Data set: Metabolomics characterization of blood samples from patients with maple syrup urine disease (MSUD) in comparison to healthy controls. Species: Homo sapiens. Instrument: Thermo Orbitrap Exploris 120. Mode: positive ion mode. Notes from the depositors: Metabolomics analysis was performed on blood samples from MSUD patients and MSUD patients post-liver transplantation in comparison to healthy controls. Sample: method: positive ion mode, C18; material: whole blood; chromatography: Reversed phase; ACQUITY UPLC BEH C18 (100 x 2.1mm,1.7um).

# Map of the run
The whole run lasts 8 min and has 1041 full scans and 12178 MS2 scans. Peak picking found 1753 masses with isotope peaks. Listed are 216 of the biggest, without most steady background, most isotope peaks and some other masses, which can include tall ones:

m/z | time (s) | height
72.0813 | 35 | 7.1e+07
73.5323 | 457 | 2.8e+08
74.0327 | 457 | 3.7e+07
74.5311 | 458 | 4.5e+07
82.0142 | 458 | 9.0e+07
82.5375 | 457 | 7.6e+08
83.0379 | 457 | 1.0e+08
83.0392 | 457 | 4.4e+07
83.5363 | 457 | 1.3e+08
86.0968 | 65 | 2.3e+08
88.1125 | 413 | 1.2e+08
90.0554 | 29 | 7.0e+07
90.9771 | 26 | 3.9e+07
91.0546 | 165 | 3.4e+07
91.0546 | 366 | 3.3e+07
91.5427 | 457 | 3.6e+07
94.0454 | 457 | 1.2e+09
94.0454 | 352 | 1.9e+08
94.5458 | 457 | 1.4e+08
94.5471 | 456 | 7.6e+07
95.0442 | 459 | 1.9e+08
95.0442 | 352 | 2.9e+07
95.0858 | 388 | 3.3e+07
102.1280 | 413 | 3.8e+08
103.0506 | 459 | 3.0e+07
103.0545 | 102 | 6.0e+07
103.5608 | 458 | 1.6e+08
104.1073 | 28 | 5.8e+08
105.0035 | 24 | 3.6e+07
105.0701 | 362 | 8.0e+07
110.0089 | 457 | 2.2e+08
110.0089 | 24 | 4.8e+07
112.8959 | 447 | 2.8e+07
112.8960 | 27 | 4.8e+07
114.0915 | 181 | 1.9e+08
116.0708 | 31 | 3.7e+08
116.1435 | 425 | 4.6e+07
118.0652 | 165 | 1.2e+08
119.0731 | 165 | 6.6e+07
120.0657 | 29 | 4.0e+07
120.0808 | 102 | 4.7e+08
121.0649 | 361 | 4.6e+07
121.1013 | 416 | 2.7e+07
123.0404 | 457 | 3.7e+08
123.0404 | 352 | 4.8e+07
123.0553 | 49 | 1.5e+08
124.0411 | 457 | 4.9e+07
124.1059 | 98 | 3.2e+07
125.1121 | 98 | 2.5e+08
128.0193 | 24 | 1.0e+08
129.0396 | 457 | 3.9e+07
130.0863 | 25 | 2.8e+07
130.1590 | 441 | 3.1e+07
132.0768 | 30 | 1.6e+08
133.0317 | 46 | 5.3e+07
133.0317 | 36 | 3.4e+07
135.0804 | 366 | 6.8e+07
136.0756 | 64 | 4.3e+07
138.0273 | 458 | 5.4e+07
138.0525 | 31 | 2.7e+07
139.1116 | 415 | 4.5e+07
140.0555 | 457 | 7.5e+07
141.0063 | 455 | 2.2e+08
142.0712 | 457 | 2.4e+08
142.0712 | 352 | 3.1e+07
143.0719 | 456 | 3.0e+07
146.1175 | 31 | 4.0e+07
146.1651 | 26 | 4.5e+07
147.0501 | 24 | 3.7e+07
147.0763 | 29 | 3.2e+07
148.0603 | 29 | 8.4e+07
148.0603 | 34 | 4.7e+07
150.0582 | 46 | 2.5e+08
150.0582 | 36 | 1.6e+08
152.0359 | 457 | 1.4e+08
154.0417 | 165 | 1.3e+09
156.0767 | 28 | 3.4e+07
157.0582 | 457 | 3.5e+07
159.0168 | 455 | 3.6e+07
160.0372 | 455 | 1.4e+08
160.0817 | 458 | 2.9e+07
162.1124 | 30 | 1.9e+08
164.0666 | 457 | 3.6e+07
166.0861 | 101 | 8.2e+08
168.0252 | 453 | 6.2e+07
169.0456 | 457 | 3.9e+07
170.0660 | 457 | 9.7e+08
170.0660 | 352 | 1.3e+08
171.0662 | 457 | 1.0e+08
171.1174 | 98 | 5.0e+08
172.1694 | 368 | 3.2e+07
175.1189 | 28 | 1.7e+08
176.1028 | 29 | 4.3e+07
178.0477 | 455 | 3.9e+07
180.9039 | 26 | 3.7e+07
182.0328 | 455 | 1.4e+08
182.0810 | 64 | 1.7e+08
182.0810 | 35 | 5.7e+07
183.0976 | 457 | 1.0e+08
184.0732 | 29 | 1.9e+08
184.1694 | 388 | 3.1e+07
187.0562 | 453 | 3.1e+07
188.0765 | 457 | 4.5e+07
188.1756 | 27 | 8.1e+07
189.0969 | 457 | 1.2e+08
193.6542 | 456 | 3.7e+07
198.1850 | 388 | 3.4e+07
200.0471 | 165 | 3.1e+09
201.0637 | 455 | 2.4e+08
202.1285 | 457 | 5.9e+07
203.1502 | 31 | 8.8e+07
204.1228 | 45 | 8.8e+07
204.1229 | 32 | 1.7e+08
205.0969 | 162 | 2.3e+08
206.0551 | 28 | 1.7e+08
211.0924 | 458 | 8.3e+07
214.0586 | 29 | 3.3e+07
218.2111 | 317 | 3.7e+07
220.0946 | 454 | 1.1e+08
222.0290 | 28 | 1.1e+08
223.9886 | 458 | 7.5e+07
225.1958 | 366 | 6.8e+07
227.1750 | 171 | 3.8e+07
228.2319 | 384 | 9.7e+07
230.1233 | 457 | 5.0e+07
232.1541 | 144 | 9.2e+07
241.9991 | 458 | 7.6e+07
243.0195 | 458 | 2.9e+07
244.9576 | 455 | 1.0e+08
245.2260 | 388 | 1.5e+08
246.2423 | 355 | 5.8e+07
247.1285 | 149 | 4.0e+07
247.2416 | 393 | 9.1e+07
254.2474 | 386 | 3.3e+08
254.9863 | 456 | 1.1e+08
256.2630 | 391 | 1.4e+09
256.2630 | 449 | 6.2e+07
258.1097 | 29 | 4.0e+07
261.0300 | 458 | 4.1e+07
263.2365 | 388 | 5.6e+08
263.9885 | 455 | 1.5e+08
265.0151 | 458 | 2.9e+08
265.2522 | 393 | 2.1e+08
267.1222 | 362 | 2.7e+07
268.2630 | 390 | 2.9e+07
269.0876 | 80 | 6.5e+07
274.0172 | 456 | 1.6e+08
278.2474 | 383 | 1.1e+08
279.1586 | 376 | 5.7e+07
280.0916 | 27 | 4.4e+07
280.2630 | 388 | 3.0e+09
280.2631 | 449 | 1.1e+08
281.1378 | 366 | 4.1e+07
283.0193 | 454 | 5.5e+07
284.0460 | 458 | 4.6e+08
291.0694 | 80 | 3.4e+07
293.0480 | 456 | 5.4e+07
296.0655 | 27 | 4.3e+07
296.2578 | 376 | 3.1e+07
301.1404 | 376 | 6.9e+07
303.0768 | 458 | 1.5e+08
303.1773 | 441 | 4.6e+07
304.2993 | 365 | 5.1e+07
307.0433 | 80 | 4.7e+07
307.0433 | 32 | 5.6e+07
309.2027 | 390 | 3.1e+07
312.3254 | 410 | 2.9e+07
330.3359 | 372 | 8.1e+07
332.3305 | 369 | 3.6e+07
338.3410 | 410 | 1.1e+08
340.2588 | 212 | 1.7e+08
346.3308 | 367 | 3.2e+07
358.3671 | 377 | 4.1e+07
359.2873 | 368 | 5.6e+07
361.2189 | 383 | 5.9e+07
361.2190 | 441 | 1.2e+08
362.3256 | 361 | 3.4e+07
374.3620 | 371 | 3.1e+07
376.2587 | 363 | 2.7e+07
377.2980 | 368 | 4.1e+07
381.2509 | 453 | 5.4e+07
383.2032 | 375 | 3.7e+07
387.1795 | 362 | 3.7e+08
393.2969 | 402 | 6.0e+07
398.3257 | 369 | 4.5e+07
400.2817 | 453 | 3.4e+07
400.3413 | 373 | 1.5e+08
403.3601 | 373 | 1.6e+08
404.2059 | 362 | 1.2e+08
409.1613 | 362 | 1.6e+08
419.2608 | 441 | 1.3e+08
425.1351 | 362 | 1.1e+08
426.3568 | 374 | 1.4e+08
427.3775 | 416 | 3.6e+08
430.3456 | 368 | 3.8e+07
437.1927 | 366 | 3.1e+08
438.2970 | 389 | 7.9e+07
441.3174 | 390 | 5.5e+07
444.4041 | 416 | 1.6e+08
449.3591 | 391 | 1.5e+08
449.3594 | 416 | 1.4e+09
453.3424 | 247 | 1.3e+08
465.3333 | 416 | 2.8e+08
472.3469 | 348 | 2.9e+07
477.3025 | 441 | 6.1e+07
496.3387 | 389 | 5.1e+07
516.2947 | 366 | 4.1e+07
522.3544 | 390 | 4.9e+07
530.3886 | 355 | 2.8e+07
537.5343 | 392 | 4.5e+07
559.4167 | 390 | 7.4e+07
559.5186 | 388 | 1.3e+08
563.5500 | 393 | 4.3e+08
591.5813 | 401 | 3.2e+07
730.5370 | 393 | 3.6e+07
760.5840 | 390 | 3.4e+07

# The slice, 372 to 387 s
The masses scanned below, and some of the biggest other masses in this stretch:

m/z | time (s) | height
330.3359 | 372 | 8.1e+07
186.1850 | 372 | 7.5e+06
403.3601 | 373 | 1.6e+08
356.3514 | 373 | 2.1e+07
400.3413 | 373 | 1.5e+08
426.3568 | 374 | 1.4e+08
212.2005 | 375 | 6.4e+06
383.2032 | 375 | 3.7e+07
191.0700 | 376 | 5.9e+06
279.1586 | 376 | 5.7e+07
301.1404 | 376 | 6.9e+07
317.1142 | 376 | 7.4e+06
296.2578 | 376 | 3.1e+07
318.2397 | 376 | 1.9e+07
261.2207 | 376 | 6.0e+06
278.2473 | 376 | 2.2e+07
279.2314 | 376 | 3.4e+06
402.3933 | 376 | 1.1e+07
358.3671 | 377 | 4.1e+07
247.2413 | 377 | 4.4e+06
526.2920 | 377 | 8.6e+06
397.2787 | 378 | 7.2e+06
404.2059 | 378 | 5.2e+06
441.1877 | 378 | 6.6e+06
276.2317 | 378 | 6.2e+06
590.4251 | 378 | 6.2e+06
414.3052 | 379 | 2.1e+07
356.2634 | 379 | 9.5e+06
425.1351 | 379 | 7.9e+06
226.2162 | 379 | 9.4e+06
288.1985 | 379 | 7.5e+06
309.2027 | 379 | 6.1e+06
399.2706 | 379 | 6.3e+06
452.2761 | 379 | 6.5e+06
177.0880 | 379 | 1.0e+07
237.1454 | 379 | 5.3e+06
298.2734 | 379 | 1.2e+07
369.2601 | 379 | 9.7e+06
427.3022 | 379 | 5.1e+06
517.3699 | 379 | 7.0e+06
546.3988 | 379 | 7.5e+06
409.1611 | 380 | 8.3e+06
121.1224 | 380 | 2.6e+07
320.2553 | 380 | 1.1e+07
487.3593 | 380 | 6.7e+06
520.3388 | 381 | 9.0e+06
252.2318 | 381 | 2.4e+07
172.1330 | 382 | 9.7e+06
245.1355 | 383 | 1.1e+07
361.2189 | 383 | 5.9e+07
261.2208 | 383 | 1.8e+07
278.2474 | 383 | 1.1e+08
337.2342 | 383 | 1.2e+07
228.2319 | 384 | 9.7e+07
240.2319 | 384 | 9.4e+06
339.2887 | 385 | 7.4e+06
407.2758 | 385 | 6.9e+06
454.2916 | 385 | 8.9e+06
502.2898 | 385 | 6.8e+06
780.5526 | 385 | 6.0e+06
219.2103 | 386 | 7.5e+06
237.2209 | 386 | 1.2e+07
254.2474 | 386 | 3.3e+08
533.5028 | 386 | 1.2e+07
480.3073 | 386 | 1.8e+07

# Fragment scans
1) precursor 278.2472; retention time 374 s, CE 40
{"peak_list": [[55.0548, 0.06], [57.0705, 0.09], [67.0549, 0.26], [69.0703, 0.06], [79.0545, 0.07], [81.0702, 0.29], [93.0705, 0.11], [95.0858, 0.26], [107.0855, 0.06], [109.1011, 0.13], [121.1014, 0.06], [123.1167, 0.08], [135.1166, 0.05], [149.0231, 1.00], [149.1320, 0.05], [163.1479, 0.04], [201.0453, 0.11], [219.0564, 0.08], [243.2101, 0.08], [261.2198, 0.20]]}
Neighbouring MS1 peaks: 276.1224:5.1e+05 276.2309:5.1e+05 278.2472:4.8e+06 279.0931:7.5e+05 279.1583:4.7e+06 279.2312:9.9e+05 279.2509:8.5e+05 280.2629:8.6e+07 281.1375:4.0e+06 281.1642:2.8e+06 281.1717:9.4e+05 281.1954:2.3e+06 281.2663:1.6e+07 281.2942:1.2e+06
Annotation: Ion formula probably C18H32NO+.

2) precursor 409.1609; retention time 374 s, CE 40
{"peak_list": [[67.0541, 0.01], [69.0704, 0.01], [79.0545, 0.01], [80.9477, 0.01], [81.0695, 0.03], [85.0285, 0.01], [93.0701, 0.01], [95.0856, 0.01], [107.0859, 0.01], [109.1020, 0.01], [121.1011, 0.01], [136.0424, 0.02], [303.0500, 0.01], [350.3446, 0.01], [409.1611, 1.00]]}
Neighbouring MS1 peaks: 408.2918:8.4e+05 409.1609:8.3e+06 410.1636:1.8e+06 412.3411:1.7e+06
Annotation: Likely formula C22H26O6 ([M+Na]+, ion C22H26NaO6+).
Peak formulas, by exact mass: m/z 67.0541 C5H7+; m/z 69.0704 C5H9+; m/z 79.0545 C6H7+; m/z 81.0695 C6H9+; m/z 85.0285 C4H5O2+; m/z 93.0701 C7H9+; m/z 95.0856 C7H11+; m/z 107.0859 C8H11+; m/z 109.1020 C8H13+; m/z 121.1011 C9H13+; m/z 409.1611 C22H26NaO6+ precursor
Ranked candidates for C22H26O6 [M+Na]+: eudesmin, COc1ccc(C2OCC3C(c4ccc(OC)c(OC)c4)OCC23)cc1OC (16%); something else (84%)

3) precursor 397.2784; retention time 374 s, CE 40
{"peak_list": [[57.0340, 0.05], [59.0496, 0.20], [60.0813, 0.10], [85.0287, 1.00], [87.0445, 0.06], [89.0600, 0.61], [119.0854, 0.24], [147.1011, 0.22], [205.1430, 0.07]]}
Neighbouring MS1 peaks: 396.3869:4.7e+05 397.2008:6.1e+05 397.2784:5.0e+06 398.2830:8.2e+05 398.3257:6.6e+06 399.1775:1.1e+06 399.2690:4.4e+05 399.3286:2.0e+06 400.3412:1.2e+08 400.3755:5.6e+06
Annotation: Ion formula probably C19H41O8+.
Peak formulas, by exact mass: m/z 57.0340 C3H5O+; m/z 59.0496 C3H7O+; m/z 85.0287 C4H5O2+; m/z 87.0445 C4H7O2+; m/z 89.0600 C4H9O2+; m/z 119.0854 C9H11+; m/z 147.1011 C7H15O3+; m/z 205.1430 C10H21O4+
Ranked candidates for C19H40O8 [M+H]+: CC(CO)OCC(C)OCC(C)OCC(C)OCC(C)OCCOCCO (in silico) (7%); COCC(O)COC(C)COC(C)COC(C)COC(C)COC(C)CO (5%); something else (88%)

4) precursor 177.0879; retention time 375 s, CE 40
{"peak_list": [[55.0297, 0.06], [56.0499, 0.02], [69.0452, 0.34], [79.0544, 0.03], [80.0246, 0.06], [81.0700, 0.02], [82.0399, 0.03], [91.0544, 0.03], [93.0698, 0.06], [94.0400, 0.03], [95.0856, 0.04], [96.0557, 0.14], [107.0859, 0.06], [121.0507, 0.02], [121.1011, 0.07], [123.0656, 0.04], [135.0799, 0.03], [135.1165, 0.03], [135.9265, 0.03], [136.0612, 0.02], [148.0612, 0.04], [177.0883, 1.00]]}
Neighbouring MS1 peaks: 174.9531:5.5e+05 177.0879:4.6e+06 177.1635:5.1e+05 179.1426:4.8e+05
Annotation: Likely formula C7H8N6 ([M+H]+, ion C7H9N6+).
Peak formulas, by exact mass: m/z 55.0297 C2H3N2+; m/z 56.0499 C3H6N+; m/z 69.0452 C3H5N2+; m/z 80.0246 C3H2N3+ (loss of C4H7N3); m/z 82.0399 C3H4N3+ (loss of C4H5N3); m/z 94.0400 C4H4N3+ (loss of C3H5N3); m/z 96.0557 C4H6N3+ (loss of C3H3N3); m/z 121.0507 C5H5N4+ (loss of C2H4N2); m/z 123.0656 C5H7N4+ (loss of C2H2N2); m/z 136.0612 C5H6N5+ (loss of C2H3N); m/z 148.0612 C6H6N5+ (loss of CH3N); m/z 177.0883 C7H9N6+ precursor

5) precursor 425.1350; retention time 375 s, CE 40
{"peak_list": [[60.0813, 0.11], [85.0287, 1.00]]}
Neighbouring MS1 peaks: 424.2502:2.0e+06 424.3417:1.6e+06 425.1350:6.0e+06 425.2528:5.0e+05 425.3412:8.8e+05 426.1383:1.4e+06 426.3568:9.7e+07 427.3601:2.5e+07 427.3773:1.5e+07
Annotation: Tentatively Cc1ccc(C2OC3COC(c4ccc(C)cc4)OC3C(C(O)CO)O2)cc1 (C22H26O6, [M+K]+). Another ion of the same compound would help confirm this.
Peak formulas, by exact mass: m/z 85.0287 C4H5O2+

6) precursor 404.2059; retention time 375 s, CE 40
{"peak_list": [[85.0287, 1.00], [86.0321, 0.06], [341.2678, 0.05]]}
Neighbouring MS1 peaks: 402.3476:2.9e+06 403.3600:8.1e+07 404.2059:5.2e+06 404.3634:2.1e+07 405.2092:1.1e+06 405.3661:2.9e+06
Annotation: Ion formula probably C22H30NO6+. The spectrum may be mixed.
Peak formulas, by exact mass: m/z 85.0287 C4H5O2+

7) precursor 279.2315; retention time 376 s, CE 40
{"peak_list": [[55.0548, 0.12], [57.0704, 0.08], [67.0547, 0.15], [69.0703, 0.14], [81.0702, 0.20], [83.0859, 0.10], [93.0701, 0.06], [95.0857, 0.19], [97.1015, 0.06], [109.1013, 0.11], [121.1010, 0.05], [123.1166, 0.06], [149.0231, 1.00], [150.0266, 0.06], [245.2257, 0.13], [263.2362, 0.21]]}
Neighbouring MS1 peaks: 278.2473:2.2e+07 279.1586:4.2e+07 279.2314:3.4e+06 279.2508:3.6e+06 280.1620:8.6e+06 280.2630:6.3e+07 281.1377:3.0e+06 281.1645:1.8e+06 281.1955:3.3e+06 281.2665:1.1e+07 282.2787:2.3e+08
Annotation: The ion is C18H31O2+. The spectrum may be mixed.

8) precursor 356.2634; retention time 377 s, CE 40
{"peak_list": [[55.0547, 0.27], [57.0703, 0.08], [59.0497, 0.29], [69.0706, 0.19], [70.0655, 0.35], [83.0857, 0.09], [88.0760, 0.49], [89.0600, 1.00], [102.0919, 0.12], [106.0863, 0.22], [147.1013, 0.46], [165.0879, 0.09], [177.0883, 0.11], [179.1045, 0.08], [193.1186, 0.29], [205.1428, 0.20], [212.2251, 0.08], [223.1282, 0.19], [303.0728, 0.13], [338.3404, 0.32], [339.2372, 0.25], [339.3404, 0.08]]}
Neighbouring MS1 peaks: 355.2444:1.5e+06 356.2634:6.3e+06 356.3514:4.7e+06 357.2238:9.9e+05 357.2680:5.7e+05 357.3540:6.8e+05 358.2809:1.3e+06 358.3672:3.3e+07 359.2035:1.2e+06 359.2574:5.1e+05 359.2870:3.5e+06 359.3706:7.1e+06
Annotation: Ion formula probably C16H38NO7+.
Peak formulas, by exact mass: m/z 55.0547 C4H7+; m/z 57.0703 C4H9+; m/z 59.0497 C3H7O+; m/z 69.0706 C5H9+; m/z 83.0857 C6H11+; m/z 89.0600 C4H9O2+; m/z 147.1013 C7H15O3+; m/z 339.2372 C16H35O7+ (loss of NH3)

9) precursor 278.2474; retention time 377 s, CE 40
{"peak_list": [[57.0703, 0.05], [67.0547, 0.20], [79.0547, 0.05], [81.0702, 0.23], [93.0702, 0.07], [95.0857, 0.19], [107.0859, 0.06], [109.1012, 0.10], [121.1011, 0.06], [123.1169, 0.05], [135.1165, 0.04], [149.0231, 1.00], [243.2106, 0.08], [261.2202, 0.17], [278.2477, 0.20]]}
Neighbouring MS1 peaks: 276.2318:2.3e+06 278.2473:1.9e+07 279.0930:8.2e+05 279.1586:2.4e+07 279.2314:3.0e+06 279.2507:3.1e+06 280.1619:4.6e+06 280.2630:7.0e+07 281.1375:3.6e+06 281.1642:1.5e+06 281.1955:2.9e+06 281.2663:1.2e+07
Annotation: Ion formula probably C18H32NO+. Possibly formed in the source.

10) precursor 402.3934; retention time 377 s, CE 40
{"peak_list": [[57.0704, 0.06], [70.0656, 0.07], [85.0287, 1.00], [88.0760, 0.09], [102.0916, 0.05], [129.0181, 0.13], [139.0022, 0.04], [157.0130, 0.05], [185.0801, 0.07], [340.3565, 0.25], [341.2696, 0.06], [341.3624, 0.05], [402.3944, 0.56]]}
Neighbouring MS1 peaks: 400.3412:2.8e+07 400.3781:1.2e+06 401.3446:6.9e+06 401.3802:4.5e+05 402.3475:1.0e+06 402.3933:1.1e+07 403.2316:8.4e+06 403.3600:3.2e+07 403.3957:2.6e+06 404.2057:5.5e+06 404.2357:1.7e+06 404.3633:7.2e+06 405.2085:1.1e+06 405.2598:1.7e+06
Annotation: Ion formula probably C24H52NO3+. The call may need more than this one scan.
Peak formulas, by exact mass: m/z 57.0704 C4H9+; m/z 70.0656 C4H8N+; m/z 85.0287 C4H5O2+; m/z 88.0760 C4H10NO+; m/z 102.0916 C5H12NO+; m/z 340.3565 C22H46NO+ (loss of C2H6O2); m/z 402.3944 C24H52NO3+ precursor

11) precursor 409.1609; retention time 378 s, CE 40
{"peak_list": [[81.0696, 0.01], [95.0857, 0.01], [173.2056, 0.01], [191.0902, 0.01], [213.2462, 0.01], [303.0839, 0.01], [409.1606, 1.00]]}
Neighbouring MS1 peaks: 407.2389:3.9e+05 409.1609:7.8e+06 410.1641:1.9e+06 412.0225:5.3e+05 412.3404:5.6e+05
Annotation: Ion formula probably C22H26NaO6+.
Peak formulas, by exact mass: m/z 81.0696 C6H9+; m/z 95.0857 C7H11+; m/z 303.0839 C14H16NaO6+; m/z 409.1606 C22H26NaO6+ precursor
Ranked candidates for C22H26O6 [M+Na]+: COc1c(OCC=C(C)CCC=C(C)C)c(=O)oc2c(OC(C)=O)cccc12 (9%); COc1cccc2c(OCC=C(C)CCC=C(C)C)c(OC(C)=O)c(=O)oc12 (5%); COc1cccc2c(OC(C)=O)c(OCC=C(C)CCC=C(C)C)c(=O)oc12 (3%); something else (83%)

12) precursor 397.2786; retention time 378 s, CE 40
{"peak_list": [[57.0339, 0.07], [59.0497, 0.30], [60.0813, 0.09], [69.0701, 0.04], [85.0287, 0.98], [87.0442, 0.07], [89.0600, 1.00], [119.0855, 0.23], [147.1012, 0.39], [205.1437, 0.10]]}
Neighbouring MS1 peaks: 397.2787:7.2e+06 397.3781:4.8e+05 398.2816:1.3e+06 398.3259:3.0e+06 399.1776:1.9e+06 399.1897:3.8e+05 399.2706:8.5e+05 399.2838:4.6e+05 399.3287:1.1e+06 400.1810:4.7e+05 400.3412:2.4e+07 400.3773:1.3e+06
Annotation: Ion formula probably C19H41O8+.
Peak formulas, by exact mass: m/z 57.0339 C3H5O+; m/z 59.0497 C3H7O+; m/z 69.0701 C5H9+; m/z 85.0287 C4H5O2+; m/z 87.0442 C4H7O2+; m/z 89.0600 C4H9O2+; m/z 119.0855 C9H11+; m/z 147.1012 C7H15O3+; m/z 205.1437 C10H21O4+
Ranked candidates for C19H40O8 [M+H]+: CC(CO)OCC(C)OCC(C)OCC(C)OCC(C)OCCOCCO (in silico) (7%); COCC(O)COC(C)COC(C)COC(C)COC(C)COC(C)CO (5%); something else (88%)

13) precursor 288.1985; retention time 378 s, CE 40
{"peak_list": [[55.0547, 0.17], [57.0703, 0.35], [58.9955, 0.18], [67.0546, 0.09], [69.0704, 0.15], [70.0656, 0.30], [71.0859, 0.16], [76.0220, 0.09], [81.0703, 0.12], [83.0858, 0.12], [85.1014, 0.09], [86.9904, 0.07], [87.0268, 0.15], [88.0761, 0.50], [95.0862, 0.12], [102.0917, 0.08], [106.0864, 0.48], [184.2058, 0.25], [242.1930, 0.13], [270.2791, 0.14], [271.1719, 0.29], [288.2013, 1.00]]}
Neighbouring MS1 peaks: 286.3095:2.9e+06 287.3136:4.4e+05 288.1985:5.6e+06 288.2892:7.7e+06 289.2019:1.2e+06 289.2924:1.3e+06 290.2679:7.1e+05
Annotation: [M+H]+ of C15H29NO2S; a weak lead is 2-undecyl-1,3-thiazolidine-4-carboxylic Acid, CCCCCCCCCCCC1NC(C(=O)O)CS1 or something close to it. Class: Carboxylic acids and derivatives. The spectrum may be mixed.
Peak formulas, by exact mass: m/z 55.0547 C4H7+; m/z 57.0703 C4H9+; m/z 58.9955 C2H3S+; m/z 67.0546 C5H7+; m/z 69.0704 C5H9+; m/z 70.0656 C4H8N+; m/z 71.0859 C5H11+; m/z 76.0220 C2H6NS+; m/z 81.0703 C6H9+; m/z 83.0858 C6H11+; m/z 85.1014 C6H13+; m/z 86.9904 C3H3OS+; m/z 87.0268 C4H7S+; m/z 88.0761 C4H10NO+; m/z 95.0862 C7H11+; m/z 102.0917 C5H12NO+; m/z 106.0864 C4H12NO2+; m/z 184.2058 C12H26N+; m/z 242.1930 C14H28NS+ (loss of CH2O2); m/z 271.1719 C15H27O2S+ (loss of NH3); m/z 288.2013 C15H30NO2S+ precursor

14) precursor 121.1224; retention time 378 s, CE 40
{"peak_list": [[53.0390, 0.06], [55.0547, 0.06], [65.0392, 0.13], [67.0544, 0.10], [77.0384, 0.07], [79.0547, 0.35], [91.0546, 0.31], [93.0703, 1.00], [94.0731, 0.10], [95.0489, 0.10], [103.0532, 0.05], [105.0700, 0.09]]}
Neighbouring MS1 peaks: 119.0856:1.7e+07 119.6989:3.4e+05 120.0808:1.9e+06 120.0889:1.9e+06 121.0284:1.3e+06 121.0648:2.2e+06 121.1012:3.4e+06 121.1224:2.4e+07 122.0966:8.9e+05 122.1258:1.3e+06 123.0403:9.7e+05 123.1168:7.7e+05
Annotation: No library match. No confident formula.

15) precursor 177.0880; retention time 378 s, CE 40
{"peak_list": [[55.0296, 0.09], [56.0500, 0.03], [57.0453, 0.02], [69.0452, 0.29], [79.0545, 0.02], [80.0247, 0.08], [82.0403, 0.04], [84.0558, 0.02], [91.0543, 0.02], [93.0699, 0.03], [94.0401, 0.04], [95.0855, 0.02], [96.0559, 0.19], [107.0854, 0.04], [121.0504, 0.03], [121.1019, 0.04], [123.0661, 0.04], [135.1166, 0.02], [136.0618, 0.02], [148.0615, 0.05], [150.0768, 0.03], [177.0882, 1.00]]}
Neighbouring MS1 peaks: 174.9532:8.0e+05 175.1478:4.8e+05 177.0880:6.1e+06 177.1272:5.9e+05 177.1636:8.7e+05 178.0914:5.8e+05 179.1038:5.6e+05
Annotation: The ion is C9H14NaO2+. Another ion of the same compound would help confirm this.

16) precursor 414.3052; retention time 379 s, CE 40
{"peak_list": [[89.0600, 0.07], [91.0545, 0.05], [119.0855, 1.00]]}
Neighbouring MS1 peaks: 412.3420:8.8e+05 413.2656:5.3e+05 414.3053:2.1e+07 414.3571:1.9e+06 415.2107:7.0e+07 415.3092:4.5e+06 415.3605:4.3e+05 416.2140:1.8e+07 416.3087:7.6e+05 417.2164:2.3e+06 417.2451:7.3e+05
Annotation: Likely formula C19H40O8 ([M+NH4]+, ion C19H44NO8+).
Peak formulas, by exact mass: m/z 89.0600 C4H9O2+; m/z 91.0545 C7H7+; m/z 119.0855 C9H11+

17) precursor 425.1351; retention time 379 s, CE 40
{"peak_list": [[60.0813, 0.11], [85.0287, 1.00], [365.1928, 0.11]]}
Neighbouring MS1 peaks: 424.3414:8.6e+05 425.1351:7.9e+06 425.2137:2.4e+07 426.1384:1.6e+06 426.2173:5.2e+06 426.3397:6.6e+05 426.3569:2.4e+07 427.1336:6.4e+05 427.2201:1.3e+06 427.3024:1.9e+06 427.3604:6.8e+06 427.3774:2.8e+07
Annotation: Tentatively Cc1ccc(C2OC3COC(c4ccc(C)cc4)OC3C(C(O)CO)O2)cc1 (C22H26O6, [M+K]+). Another ion of the same compound would help confirm this. The spectrum may be mixed.
Peak formulas, by exact mass: m/z 85.0287 C4H5O2+

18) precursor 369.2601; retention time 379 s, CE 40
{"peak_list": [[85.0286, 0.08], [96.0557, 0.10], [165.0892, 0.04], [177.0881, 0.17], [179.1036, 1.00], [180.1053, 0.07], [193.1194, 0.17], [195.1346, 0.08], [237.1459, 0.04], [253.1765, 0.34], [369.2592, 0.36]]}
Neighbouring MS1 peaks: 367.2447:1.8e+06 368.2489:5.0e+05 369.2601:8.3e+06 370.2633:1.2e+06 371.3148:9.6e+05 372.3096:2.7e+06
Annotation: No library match. Formula candidates: C17H33N6O3+ 0.09. Fragments with one fitting formula: 96.0557 C4H6N3+, 85.0286 C4H5O2+.

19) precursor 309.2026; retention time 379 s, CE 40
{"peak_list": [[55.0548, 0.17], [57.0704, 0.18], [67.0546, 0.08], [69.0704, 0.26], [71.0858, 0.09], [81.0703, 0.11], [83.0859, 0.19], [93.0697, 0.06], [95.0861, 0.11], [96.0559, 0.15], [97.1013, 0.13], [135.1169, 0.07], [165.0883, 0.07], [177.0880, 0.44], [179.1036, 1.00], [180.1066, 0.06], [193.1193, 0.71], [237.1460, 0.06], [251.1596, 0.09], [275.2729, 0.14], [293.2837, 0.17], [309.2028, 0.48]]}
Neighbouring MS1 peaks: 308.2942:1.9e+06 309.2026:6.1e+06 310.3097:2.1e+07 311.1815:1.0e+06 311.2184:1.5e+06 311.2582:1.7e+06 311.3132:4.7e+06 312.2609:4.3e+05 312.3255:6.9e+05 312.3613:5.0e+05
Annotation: Ion formula probably C16H30NaO4+. The call may need more than this one scan.
Peak formulas, by exact mass: m/z 55.0548 C4H7+; m/z 57.0704 C4H9+; m/z 67.0546 C5H7+; m/z 69.0704 C5H9+; m/z 71.0858 C5H11+; m/z 81.0703 C6H9+; m/z 83.0859 C6H11+; m/z 93.0697 C7H9+; m/z 95.0861 C7H11+; m/z 97.1013 C7H13+; m/z 135.1169 C10H15+; m/z 165.0883 C8H14NaO2+; m/z 177.0880 C9H14NaO2+; m/z 179.1036 C9H16NaO2+; m/z 193.1193 C10H18NaO2+; m/z 237.1460 C12H22NaO3+ (loss of C4H8O); m/z 309.2028 C16H30NaO4+ precursor

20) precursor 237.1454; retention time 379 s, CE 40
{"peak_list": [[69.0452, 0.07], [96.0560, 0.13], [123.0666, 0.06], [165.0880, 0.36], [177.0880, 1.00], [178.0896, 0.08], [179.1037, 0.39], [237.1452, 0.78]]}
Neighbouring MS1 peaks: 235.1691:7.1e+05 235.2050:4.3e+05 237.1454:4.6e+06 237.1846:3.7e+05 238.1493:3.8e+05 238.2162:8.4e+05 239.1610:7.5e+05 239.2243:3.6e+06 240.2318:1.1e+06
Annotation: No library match. Formula candidates: C10H17N6O+ 0.43. Fragments with one fitting formula: 123.0666 C5H7N4+, 96.0560 C4H6N3+.

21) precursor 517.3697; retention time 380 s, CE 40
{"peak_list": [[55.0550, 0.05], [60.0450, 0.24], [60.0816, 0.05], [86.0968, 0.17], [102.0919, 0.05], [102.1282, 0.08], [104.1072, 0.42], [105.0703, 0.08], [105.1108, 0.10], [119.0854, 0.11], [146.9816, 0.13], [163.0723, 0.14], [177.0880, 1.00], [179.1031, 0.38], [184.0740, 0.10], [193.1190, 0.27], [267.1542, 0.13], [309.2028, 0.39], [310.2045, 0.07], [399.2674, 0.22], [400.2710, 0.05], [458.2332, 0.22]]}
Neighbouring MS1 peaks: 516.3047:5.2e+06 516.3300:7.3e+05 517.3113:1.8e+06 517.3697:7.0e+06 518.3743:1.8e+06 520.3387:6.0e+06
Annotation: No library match. No confident formula. Fragments with one fitting formula: 119.0854 C9H11+, 105.0703 C8H9+, 104.1072 C5H14NO+, 102.1282 C6H16N+, 86.0968 C5H12N+, 60.0450 C2H6NO+. Often a marker: 104.1072 (choline); isomers are possible.

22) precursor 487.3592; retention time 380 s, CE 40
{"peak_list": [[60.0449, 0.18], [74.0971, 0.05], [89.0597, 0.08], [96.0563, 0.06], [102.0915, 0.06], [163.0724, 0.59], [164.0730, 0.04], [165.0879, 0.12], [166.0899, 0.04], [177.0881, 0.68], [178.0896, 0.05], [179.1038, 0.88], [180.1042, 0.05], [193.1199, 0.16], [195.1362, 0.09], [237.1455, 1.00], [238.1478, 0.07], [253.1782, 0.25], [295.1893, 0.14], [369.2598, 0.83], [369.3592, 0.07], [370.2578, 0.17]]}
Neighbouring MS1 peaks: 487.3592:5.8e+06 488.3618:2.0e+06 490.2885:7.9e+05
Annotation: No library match. No confident formula. Fragments with one fitting formula: 102.0915 C5H12NO+, 89.0597 C4H9O2+, 60.0449 C2H6NO+.

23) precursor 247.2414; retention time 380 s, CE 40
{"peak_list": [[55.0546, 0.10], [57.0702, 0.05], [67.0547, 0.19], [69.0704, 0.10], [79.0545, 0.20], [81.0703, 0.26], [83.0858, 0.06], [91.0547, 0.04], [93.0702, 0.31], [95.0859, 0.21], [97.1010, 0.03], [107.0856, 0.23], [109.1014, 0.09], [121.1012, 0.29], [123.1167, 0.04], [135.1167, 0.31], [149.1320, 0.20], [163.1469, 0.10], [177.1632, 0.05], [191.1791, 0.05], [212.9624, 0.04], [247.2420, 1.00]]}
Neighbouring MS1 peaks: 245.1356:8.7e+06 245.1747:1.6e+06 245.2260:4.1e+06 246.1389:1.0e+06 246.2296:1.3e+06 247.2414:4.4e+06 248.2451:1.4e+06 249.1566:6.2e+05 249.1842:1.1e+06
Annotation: The ion is C18H31+.
Peak formulas, by exact mass: m/z 55.0546 C4H7+; m/z 57.0702 C4H9+; m/z 67.0547 C5H7+; m/z 69.0704 C5H9+; m/z 79.0545 C6H7+; m/z 81.0703 C6H9+; m/z 83.0858 C6H11+; m/z 91.0547 C7H7+; m/z 93.0702 C7H9+; m/z 95.0859 C7H11+; m/z 97.1010 C7H13+; m/z 107.0856 C8H11+; m/z 109.1014 C8H13+; m/z 121.1012 C9H13+; m/z 123.1167 C9H15+; m/z 135.1167 C10H15+; m/z 149.1320 C11H17+ (loss of C7H14); m/z 177.1632 C13H21+ (loss of C5H10); m/z 191.1791 C14H23+ (loss of C4H8); m/z 247.2420 C18H31+ precursor

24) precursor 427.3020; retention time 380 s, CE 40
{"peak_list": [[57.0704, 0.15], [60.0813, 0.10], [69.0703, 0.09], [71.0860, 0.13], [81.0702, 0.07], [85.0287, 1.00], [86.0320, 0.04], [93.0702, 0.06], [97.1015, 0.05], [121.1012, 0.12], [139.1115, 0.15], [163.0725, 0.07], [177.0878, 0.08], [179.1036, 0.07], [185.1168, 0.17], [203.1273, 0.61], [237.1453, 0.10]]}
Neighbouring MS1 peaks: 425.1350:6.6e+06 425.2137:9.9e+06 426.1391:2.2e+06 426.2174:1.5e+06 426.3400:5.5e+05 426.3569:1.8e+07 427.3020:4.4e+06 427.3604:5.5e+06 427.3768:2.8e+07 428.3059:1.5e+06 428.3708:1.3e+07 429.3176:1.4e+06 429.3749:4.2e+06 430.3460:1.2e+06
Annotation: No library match. No confident formula. Fragments with one fitting formula: 139.1115 C9H15O+, 121.1012 C9H13+, 97.1015 C7H13+, 93.0702 C7H9+, 85.0287 C4H5O2+, 81.0702 C6H9+, 71.0860 C5H11+, 69.0703 C5H9+, 60.0813 C3H10N+, 57.0704 C4H9+. Often a marker: 85.0287 (the acylcarnitine marker); isomers are possible. The spectrum may be mixed.

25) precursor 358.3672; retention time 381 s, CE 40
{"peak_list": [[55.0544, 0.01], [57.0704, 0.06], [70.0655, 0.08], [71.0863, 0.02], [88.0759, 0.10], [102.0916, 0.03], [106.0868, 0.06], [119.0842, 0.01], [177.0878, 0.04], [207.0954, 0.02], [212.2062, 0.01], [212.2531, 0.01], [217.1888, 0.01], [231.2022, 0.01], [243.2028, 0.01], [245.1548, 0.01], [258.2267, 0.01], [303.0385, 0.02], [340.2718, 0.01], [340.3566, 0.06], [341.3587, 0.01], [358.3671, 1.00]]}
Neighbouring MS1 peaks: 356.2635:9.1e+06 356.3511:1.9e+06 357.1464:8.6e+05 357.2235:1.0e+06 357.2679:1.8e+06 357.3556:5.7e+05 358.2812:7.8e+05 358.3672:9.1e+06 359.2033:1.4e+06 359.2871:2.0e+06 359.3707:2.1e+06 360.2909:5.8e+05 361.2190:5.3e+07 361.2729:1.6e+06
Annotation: The ion is C22H48NO2+.
Peak formulas, by exact mass: m/z 55.0544 C4H7+; m/z 57.0704 C4H9+; m/z 71.0863 C5H11+; m/z 340.3566 C22H46NO+ (loss of H2O); m/z 358.3671 C22H48NO2+ precursor

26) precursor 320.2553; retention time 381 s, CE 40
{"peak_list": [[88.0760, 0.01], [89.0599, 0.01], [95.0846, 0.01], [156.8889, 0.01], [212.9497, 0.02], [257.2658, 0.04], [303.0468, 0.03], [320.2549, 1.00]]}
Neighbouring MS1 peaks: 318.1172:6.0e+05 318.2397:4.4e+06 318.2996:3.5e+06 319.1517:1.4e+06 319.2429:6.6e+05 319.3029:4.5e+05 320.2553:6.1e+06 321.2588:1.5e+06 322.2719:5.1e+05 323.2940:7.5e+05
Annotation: The ion is C18H35NNaO2+. Another ion of the same compound would help confirm this.

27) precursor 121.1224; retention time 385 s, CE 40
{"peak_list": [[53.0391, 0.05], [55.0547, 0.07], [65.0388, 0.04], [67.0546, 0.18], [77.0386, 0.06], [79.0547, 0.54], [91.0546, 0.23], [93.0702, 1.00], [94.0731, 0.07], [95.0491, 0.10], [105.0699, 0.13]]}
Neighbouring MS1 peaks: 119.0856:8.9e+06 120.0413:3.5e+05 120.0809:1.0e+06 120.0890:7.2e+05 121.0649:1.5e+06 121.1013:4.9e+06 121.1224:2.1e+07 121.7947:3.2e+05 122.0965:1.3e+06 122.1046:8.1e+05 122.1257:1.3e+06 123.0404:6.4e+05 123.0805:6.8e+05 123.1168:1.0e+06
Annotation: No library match. No confident formula.

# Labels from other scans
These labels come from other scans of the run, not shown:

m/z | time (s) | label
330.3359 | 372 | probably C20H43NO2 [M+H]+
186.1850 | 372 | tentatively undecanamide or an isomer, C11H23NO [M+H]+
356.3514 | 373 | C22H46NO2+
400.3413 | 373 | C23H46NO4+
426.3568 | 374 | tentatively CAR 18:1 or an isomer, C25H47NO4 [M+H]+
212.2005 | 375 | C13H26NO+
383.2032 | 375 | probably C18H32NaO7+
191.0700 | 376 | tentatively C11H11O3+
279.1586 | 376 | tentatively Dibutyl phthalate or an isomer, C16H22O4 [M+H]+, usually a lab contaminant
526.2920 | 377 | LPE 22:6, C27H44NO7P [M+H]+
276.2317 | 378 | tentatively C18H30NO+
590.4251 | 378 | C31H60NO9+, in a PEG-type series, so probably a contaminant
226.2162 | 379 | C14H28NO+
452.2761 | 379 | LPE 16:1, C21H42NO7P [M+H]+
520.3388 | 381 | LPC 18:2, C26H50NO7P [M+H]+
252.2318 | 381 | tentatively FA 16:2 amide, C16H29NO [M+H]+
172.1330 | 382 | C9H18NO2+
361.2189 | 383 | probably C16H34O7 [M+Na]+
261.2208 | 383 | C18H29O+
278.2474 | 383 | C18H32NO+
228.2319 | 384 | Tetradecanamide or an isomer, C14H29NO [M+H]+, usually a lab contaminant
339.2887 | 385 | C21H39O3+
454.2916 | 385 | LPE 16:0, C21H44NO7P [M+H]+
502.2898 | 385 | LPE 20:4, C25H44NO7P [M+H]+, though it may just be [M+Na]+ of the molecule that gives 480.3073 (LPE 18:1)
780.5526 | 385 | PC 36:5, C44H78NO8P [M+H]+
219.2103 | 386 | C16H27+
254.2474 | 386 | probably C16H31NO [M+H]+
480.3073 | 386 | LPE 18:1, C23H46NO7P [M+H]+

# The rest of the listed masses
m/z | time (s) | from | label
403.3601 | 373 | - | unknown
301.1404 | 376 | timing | probably [M+Na]+ of the molecule that gives 279.1586 (tentatively Dibutyl phthalate or an isomer), usually a lab contaminant
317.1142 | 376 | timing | probably [M+K]+ of the molecule that gives 279.1586 (tentatively Dibutyl phthalate or an isomer), usually a lab contaminant
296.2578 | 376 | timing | probably [M+NH4]+ of the molecule that gives 279.2314 (C18H30O2)
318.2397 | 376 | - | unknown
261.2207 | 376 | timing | probably [M+H-H2O]+ of the molecule that gives 279.2314 (C18H30O2)
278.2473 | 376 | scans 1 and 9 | tentatively C18H32NO+
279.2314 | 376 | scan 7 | probably C18H31O2+ (the spectrum may be mixed), which with 296.2578 and 261.2207 fits [M+H]+ of C18H30O2
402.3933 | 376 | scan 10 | tentatively C24H52NO3+
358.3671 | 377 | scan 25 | C22H48NO2+
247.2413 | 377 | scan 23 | C18H31+
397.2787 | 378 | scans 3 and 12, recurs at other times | tentatively C19H41O8+ (perhaps background, or a peak's tail)
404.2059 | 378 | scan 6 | tentatively C22H30NO6+ (the spectrum may be mixed)
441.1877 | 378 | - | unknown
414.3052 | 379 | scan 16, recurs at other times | probably C19H40O8 [M+NH4]+ (perhaps background, or a peak's tail)
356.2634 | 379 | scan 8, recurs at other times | tentatively C16H38NO7+ (perhaps background, or a peak's tail)
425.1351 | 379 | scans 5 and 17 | tentatively Cc1ccc(C2OC3COC(c4ccc(C)cc4)OC3C(C(O)CO)O2)cc1, C22H26O6 [M+K]+
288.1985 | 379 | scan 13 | tentatively 2-undecyl-1,3-thiazolidine-4-carboxylic Acid or an isomer, C15H29NO2S [M+H]+ (the spectrum may be mixed)
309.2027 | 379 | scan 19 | tentatively C16H30NaO4+
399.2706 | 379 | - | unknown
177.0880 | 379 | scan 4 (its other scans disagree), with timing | C7H9N6+, probably an in-source fragment of the molecule that gives 309.2027 (tentatively C16H30NaO4+)
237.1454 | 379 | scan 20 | unknown
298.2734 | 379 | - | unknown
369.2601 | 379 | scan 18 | unknown
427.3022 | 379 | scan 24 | unknown
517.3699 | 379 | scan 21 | unknown
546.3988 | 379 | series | likely an ethoxylated polymer, one of a series 44.026 Da apart in neutral mass
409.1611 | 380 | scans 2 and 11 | probably C22H26O6 [M+Na]+
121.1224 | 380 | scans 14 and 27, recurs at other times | unknown (perhaps background, or a peak's tail)
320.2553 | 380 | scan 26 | probably C18H35NNaO2+
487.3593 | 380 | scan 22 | unknown
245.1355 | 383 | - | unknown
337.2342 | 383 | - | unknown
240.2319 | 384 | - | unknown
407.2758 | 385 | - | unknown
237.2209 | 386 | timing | probably [M+H-NH3]+ of the molecule that gives 254.2474 (C16H31NO)
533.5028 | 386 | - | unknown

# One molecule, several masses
- At 376 s, 3 masses probably come from one molecule, tentatively Dibutyl phthalate or an isomer (C16H22O4), usually a lab contaminant: 279.1586 [M+H]+, 301.1404 [M+Na]+ and 317.1142 [M+K]+.
- At 376 s, 3 masses probably come from one molecule, C18H30O2: 279.2314 [M+H]+, 296.2578 [M+NH4]+ and 261.2207 [M+H-H2O]+.
- At 386 s, 2 masses probably come from one molecule, C16H31NO: 254.2474 [M+H]+ and 237.2209 [M+H-NH3]+.